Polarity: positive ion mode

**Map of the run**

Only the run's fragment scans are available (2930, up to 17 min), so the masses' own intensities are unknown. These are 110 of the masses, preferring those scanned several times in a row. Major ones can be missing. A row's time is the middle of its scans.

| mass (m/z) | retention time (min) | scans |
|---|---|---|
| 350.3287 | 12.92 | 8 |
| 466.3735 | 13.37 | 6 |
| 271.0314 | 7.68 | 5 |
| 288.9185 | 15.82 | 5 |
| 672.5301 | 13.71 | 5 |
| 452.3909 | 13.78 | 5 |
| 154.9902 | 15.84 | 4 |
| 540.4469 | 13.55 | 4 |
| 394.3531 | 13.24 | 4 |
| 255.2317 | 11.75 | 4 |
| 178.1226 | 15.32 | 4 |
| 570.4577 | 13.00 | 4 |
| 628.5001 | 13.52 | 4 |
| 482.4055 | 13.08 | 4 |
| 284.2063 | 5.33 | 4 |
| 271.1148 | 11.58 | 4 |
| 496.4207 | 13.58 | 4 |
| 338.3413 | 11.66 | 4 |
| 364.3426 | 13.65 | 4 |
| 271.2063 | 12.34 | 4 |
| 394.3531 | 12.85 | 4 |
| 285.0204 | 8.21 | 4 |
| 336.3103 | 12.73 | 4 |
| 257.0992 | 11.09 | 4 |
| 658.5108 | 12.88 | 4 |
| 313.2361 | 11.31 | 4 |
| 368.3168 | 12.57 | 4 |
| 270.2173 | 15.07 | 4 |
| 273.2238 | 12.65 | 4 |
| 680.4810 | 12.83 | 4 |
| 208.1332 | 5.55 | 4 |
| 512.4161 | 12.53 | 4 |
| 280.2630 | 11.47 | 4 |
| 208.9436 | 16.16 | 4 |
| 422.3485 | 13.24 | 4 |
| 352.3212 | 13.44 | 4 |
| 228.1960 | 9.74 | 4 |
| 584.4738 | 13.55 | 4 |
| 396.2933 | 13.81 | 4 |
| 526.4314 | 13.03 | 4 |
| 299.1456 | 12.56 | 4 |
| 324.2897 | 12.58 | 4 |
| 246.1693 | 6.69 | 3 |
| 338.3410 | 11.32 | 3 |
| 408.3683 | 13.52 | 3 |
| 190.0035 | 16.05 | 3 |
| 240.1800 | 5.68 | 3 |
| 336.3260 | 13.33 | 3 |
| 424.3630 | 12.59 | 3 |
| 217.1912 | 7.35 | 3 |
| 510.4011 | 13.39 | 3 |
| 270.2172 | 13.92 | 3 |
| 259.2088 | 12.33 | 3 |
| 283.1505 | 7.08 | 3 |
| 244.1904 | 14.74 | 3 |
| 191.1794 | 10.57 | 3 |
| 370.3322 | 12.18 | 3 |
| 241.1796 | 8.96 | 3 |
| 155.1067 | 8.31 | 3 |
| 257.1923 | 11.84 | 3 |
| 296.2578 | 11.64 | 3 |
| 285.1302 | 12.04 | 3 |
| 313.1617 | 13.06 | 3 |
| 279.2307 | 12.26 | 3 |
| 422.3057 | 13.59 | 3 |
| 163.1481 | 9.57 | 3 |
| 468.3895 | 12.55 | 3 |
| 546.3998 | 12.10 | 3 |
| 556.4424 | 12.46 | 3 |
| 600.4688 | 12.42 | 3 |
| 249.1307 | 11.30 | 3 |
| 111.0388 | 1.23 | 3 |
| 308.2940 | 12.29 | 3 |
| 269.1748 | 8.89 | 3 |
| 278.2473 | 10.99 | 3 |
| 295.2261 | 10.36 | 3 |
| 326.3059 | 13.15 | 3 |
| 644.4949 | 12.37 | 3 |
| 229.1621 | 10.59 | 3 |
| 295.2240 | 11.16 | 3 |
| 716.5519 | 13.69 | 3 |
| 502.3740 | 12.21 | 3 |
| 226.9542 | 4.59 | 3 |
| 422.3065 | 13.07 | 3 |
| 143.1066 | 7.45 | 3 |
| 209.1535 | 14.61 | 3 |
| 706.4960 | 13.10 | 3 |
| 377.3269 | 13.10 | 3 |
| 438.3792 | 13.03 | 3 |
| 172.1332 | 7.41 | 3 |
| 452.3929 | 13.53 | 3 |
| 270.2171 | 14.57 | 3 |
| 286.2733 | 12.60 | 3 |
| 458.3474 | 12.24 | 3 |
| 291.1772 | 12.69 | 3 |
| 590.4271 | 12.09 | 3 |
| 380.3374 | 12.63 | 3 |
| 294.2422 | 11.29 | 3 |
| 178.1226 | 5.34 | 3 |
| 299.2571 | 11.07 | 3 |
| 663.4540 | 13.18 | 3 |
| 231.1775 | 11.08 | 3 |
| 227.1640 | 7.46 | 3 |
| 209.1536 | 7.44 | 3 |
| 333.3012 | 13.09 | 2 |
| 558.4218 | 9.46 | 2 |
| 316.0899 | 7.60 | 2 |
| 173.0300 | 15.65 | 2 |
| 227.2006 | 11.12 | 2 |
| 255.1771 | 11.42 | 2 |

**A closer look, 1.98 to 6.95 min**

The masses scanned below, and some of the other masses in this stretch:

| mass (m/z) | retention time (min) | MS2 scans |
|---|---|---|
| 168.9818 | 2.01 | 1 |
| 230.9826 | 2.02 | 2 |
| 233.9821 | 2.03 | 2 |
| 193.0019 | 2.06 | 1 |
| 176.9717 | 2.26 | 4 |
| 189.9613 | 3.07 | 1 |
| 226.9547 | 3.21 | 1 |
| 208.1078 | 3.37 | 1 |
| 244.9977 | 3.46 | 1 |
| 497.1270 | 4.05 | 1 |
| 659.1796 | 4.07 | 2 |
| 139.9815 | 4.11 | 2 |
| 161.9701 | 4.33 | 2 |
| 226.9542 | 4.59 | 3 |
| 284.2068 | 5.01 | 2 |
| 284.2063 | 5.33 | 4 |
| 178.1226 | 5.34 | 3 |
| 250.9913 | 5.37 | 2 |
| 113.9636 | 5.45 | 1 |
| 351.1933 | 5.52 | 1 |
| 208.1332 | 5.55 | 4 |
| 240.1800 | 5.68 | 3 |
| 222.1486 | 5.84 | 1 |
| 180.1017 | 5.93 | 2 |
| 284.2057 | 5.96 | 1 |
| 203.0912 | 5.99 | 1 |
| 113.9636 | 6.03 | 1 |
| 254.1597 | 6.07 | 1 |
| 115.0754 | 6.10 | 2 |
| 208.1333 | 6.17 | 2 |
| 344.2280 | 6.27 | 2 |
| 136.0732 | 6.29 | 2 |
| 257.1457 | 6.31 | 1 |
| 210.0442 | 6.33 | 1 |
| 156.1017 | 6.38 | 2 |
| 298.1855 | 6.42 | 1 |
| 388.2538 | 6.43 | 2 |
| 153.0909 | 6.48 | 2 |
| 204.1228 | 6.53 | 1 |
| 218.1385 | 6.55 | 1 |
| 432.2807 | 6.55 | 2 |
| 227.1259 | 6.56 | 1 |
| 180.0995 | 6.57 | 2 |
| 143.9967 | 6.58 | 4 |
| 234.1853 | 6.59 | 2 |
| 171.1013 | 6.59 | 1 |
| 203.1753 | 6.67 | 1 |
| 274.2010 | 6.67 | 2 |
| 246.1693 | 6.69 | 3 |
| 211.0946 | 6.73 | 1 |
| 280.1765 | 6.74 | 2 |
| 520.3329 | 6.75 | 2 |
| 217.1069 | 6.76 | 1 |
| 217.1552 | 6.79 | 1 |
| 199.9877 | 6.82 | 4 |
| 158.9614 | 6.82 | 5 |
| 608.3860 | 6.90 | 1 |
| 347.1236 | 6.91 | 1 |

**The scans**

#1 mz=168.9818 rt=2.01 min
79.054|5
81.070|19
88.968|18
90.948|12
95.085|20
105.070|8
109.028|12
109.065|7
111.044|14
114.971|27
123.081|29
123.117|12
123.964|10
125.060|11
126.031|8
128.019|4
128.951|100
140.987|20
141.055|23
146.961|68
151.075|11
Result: Neutral losses: CO to 140.987.

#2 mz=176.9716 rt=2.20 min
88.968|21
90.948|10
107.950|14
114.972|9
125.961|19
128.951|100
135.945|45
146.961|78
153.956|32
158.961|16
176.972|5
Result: Reads as inorganic or metal-containing ion.

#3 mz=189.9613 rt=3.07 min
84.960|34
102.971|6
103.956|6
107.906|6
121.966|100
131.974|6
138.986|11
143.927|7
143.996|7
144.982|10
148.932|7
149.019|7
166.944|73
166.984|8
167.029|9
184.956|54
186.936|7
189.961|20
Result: Reads as inorganic or metal-containing ion.

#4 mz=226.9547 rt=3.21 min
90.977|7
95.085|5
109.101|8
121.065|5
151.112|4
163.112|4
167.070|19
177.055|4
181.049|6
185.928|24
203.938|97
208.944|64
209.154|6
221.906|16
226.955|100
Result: Neutral losses: H2O to 208.944.

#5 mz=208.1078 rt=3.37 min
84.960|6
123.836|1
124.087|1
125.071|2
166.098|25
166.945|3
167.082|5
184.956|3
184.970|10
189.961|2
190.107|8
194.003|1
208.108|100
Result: C10H14N3O2+; most likely C10H13N3O2 as [M+H]+. No structure assigned.

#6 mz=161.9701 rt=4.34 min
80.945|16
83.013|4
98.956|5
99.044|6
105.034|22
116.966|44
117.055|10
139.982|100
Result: Reads as inorganic or metal-containing ion. A better scan would help confirm this.

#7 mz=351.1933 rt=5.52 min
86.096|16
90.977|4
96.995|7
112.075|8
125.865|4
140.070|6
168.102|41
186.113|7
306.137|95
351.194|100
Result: Neutral losses: C2H7N to 306.137. Low-mass fragments fit 86.096 C5H12N+. Possible markers: 86.096 (leucine or isoleucine immonium).

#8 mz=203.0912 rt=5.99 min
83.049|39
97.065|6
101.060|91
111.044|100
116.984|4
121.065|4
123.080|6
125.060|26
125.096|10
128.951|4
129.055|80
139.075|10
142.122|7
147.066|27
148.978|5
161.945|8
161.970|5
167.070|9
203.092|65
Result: C9H15O5+; most likely C9H14O5 as [M+H]+. No structure assigned.
Ranked candidates: 6-(2,3-dihydroxypropoxy)-6-oxohexanoic acid, O=C(O)CCCCC(=O)OCC(O)CO as [M+H-H2O]+, p=9%; 6-(oxiran-2-ylmethoxy)-6-oxohexanoic acid, O=C(O)CCCCC(=O)OCC1CO1 as [M+H]+, p=3%; O=C1CCCCC(=O)OCC(O)CO1 as [M+H]+ (in silico), p=3%; something else, p=85%
Assigned peaks: 83.049: C5H7O+; 97.065: C6H9O+; 101.060: C5H9O2+; 111.044: C6H7O2+; 121.065: C8H9O+; 123.080: C8H11O+; 125.060: C7H9O2+; 125.096: C8H13O+; 129.055: C6H9O3+; 139.075: C8H11O2+; 147.066: C6H11O4+; 167.070: C9H11O3+; 203.092: C9H15O5+ precursor

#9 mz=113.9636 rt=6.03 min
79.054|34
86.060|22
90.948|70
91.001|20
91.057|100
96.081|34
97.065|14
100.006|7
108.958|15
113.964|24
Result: Not annotated.

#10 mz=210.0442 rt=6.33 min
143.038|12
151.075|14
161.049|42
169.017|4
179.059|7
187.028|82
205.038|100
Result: Likely calcium adduct ion: CaC8H12NO3+.

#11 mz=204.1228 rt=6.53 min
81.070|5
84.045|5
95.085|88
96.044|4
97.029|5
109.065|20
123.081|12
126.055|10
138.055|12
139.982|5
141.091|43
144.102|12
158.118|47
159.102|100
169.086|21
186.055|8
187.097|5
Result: Composition C9H18NO4+; not identified further.
Assigned peaks: 81.070: C6H9+; 84.045: C4H6NO+; 95.085: C7H11+; 96.044: C5H6NO+; 97.029: C5H5O2+; 109.065: C7H9O+; 123.081: C8H11O+; 126.055: C6H8NO2+; 138.055: C7H8NO2+; 141.091: C8H13O2+; 144.102: C7H14NO2+; 158.118: C8H16NO2+; 159.102: C8H15O3+; 169.086: C9H13O3+; 187.097: C9H15O4+

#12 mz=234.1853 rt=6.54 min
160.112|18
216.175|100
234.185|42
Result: C15H24NO+; most likely C15H23NO as [M+H]+. No structure assigned.
Ranked candidates for C15H23NO [M+H]+: Cananodine, Cc1ccc2c(n1)CC(C(C)(C)O)CCC2C, p=10%; something else, p=90%
Assigned peaks: 160.112: C11H14N+; 216.175: C15H22N+; 234.185: C15H24NO+ precursor

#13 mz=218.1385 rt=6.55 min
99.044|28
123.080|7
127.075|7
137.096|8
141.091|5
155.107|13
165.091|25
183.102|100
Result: Composition C10H20NO4+; not identified further.
Assigned peaks: 99.044: C5H7O2+; 123.080: C8H11O+; 127.075: C7H11O2+; 137.096: C9H13O+; 141.091: C8H13O2+; 155.107: C9H15O2+; 165.091: C10H13O2+; 183.102: C10H15O3+

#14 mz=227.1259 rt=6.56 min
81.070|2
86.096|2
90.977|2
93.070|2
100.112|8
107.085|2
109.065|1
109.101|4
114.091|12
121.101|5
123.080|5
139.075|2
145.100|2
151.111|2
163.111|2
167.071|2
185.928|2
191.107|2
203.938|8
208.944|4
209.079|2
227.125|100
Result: Low-mass fragments fit 121.101 C9H13+, 109.101 C8H13+, 107.085 C8H11+, 86.096 C5H12N+.

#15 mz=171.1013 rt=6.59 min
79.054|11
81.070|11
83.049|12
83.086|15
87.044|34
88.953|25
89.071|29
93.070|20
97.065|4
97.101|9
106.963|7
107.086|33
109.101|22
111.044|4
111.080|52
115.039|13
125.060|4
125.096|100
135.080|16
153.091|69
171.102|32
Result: C9H15O3+; most likely C9H14O3 as [M+H]+. No structure assigned.
Assigned peaks: 79.054: C6H7+; 81.070: C6H9+; 83.049: C5H7O+; 83.086: C6H11+; 87.044: C4H7O2+; 93.070: C7H9+; 97.065: C6H9O+; 97.101: C7H13+; 107.086: C8H11+; 109.101: C8H13+; 111.044: C6H7O2+; 111.080: C7H11O+; 115.039: C5H7O3+; 125.060: C7H9O2+; 125.096: C8H13O+; 135.080: C9H11O+; 153.091: C9H13O2+; 171.102: C9H15O3+ precursor

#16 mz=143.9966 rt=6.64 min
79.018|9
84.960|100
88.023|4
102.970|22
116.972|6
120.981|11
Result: Likely calcium adduct ion: CaC3H6NO3+.

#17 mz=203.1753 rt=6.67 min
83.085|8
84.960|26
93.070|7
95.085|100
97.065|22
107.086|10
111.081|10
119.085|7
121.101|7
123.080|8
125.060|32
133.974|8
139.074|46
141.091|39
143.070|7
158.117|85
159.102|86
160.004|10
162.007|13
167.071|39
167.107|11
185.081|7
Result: Neutral losses: C2H7N to 158.117. Low-mass fragments fit 95.085 C7H11+, 83.085 C6H11+.

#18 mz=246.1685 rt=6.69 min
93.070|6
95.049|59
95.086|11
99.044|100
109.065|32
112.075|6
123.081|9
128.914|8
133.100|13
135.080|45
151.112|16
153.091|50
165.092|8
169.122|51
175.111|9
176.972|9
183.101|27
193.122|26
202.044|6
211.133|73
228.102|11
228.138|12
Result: C12H24NO4+; most likely C12H20O4 as [M+NH4]+. No structure assigned.
Ranked candidates for C12H20O4 [M+NH4]+: CC(=O)CCC(=O)CCCCCCC(=O)O (in silico), p=11%; something else, p=89%
Assigned peaks: 93.070: C7H9+; 95.049: C6H7O+; 95.086: C7H11+; 99.044: C5H7O2+; 109.065: C7H9O+; 123.081: C8H11O+; 133.100: C10H13+; 135.080: C9H11O+; 151.112: C10H15O+; 153.091: C9H13O2+; 165.092: C10H13O2+; 169.122: C10H17O2+; 175.111: C12H15O+; 183.101: C10H15O3+; 193.122: C12H17O2+; 211.133: C12H19O3+

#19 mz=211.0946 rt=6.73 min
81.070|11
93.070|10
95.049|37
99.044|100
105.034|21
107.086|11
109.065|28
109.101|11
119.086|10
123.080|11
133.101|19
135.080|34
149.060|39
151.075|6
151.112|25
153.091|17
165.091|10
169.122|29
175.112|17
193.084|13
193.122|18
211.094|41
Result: Tentative composition C9H16NaO4+.
Assigned peaks: 81.070: C6H9+; 93.070: C7H9+; 95.049: C6H7O+; 99.044: C5H7O2+; 105.034: C7H5O+; 107.086: C8H11+; 109.065: C7H9O+; 109.101: C8H13+; 119.086: C9H11+; 123.080: C8H11O+; 135.080: C9H11O+; 151.075: C9H11O2+; 153.091: C9H13O2+; 193.084: C9H14NaO3+; 211.094: C9H16NaO4+ precursor

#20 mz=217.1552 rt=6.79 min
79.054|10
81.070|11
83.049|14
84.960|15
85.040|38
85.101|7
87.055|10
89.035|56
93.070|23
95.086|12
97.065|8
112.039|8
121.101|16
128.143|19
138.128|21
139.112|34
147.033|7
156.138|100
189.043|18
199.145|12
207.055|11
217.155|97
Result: C10H21N2O3+; most likely C10H20N2O3 as [M+H]+. No structure assigned.
Assigned peaks: 79.054: C6H7+; 81.070: C6H9+; 83.049: C5H7O+; 85.040: C3H5N2O+; 85.101: C6H13+; 87.055: C3H7N2O+; 89.035: C2H5N2O2+; 93.070: C7H9+; 95.086: C7H11+; 97.065: C6H9O+; 112.039: C5H6NO2+; 121.101: C9H13+; 128.143: C8H18N+; 138.128: C9H16N+; 139.112: C9H15O+; 156.138: C9H18NO+; 217.155: C10H21N2O3+ precursor

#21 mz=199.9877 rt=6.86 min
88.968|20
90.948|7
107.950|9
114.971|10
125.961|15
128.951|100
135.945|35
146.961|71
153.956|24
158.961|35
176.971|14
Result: Reads as inorganic or metal-containing ion.

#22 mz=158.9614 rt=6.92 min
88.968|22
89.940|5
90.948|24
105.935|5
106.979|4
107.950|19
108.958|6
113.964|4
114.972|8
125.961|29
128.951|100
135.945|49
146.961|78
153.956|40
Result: Reads as salt cluster ion.

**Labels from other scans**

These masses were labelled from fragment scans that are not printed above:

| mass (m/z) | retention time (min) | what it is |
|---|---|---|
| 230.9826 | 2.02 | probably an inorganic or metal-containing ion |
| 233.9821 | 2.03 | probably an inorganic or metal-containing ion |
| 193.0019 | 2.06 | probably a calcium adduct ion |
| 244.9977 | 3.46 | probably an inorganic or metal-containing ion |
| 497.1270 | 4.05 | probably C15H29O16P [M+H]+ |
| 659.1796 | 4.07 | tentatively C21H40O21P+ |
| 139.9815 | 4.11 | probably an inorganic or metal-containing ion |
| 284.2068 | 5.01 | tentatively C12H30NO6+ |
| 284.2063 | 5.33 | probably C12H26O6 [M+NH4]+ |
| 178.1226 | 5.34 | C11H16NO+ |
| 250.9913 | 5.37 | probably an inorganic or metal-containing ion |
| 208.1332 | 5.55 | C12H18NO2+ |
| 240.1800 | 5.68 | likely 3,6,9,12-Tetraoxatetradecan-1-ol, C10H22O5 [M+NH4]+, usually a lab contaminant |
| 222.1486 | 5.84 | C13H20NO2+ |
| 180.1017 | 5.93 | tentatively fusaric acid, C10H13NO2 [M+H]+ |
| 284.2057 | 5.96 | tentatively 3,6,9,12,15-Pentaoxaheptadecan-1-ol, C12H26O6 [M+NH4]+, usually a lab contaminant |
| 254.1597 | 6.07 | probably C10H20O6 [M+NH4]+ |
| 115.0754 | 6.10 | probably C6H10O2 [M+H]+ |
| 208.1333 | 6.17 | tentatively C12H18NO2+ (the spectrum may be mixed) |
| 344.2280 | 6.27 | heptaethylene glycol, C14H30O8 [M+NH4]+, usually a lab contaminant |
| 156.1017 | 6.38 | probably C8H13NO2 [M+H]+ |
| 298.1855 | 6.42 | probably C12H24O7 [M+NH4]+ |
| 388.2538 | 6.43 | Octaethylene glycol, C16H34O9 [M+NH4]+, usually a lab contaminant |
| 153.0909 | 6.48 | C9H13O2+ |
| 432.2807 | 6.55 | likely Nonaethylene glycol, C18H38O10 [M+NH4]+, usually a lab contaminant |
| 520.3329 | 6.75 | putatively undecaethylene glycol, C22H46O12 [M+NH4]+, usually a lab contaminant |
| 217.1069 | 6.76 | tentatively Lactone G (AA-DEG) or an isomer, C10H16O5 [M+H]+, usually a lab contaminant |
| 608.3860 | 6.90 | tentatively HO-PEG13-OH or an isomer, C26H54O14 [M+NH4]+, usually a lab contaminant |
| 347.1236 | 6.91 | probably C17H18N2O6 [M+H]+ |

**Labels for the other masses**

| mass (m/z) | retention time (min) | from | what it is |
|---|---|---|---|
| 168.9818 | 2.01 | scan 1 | not assigned |
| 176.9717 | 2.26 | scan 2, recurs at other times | probably an inorganic or metal-containing ion (perhaps background, or a peak's tail) |
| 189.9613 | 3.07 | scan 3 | probably an inorganic or metal-containing ion |
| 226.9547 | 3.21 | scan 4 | not assigned |
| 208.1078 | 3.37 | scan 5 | probably C10H13N3O2 [M+H]+ |
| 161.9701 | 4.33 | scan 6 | probably an inorganic or metal-containing ion |
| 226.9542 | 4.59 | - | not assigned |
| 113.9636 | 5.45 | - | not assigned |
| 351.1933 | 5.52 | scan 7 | not assigned |
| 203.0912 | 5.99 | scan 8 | probably C9H14O5 [M+H]+ |
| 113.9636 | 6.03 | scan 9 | not assigned |
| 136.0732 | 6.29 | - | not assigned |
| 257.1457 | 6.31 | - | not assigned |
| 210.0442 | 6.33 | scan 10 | probably a calcium adduct ion |
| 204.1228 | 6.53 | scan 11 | C9H18NO4+ |
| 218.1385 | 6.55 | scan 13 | C10H20NO4+ |
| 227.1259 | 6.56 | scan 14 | not assigned |
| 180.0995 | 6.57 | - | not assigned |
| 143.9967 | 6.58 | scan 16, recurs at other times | probably a calcium adduct ion (perhaps background, or a peak's tail) |
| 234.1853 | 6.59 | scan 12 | probably C15H23NO [M+H]+ |
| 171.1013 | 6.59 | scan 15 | probably C9H14O3 [M+H]+ |
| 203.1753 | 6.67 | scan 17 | not assigned |
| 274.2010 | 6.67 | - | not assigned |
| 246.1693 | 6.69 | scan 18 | probably C12H20O4 [M+NH4]+ |
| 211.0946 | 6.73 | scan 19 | tentatively C9H16NaO4+ |
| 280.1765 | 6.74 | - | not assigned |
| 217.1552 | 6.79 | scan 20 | probably C10H20N2O3 [M+H]+ |
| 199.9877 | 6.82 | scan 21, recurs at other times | probably an inorganic or metal-containing ion (perhaps background, or a peak's tail) |
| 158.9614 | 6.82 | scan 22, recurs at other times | probably a salt cluster ion (perhaps background, or a peak's tail) |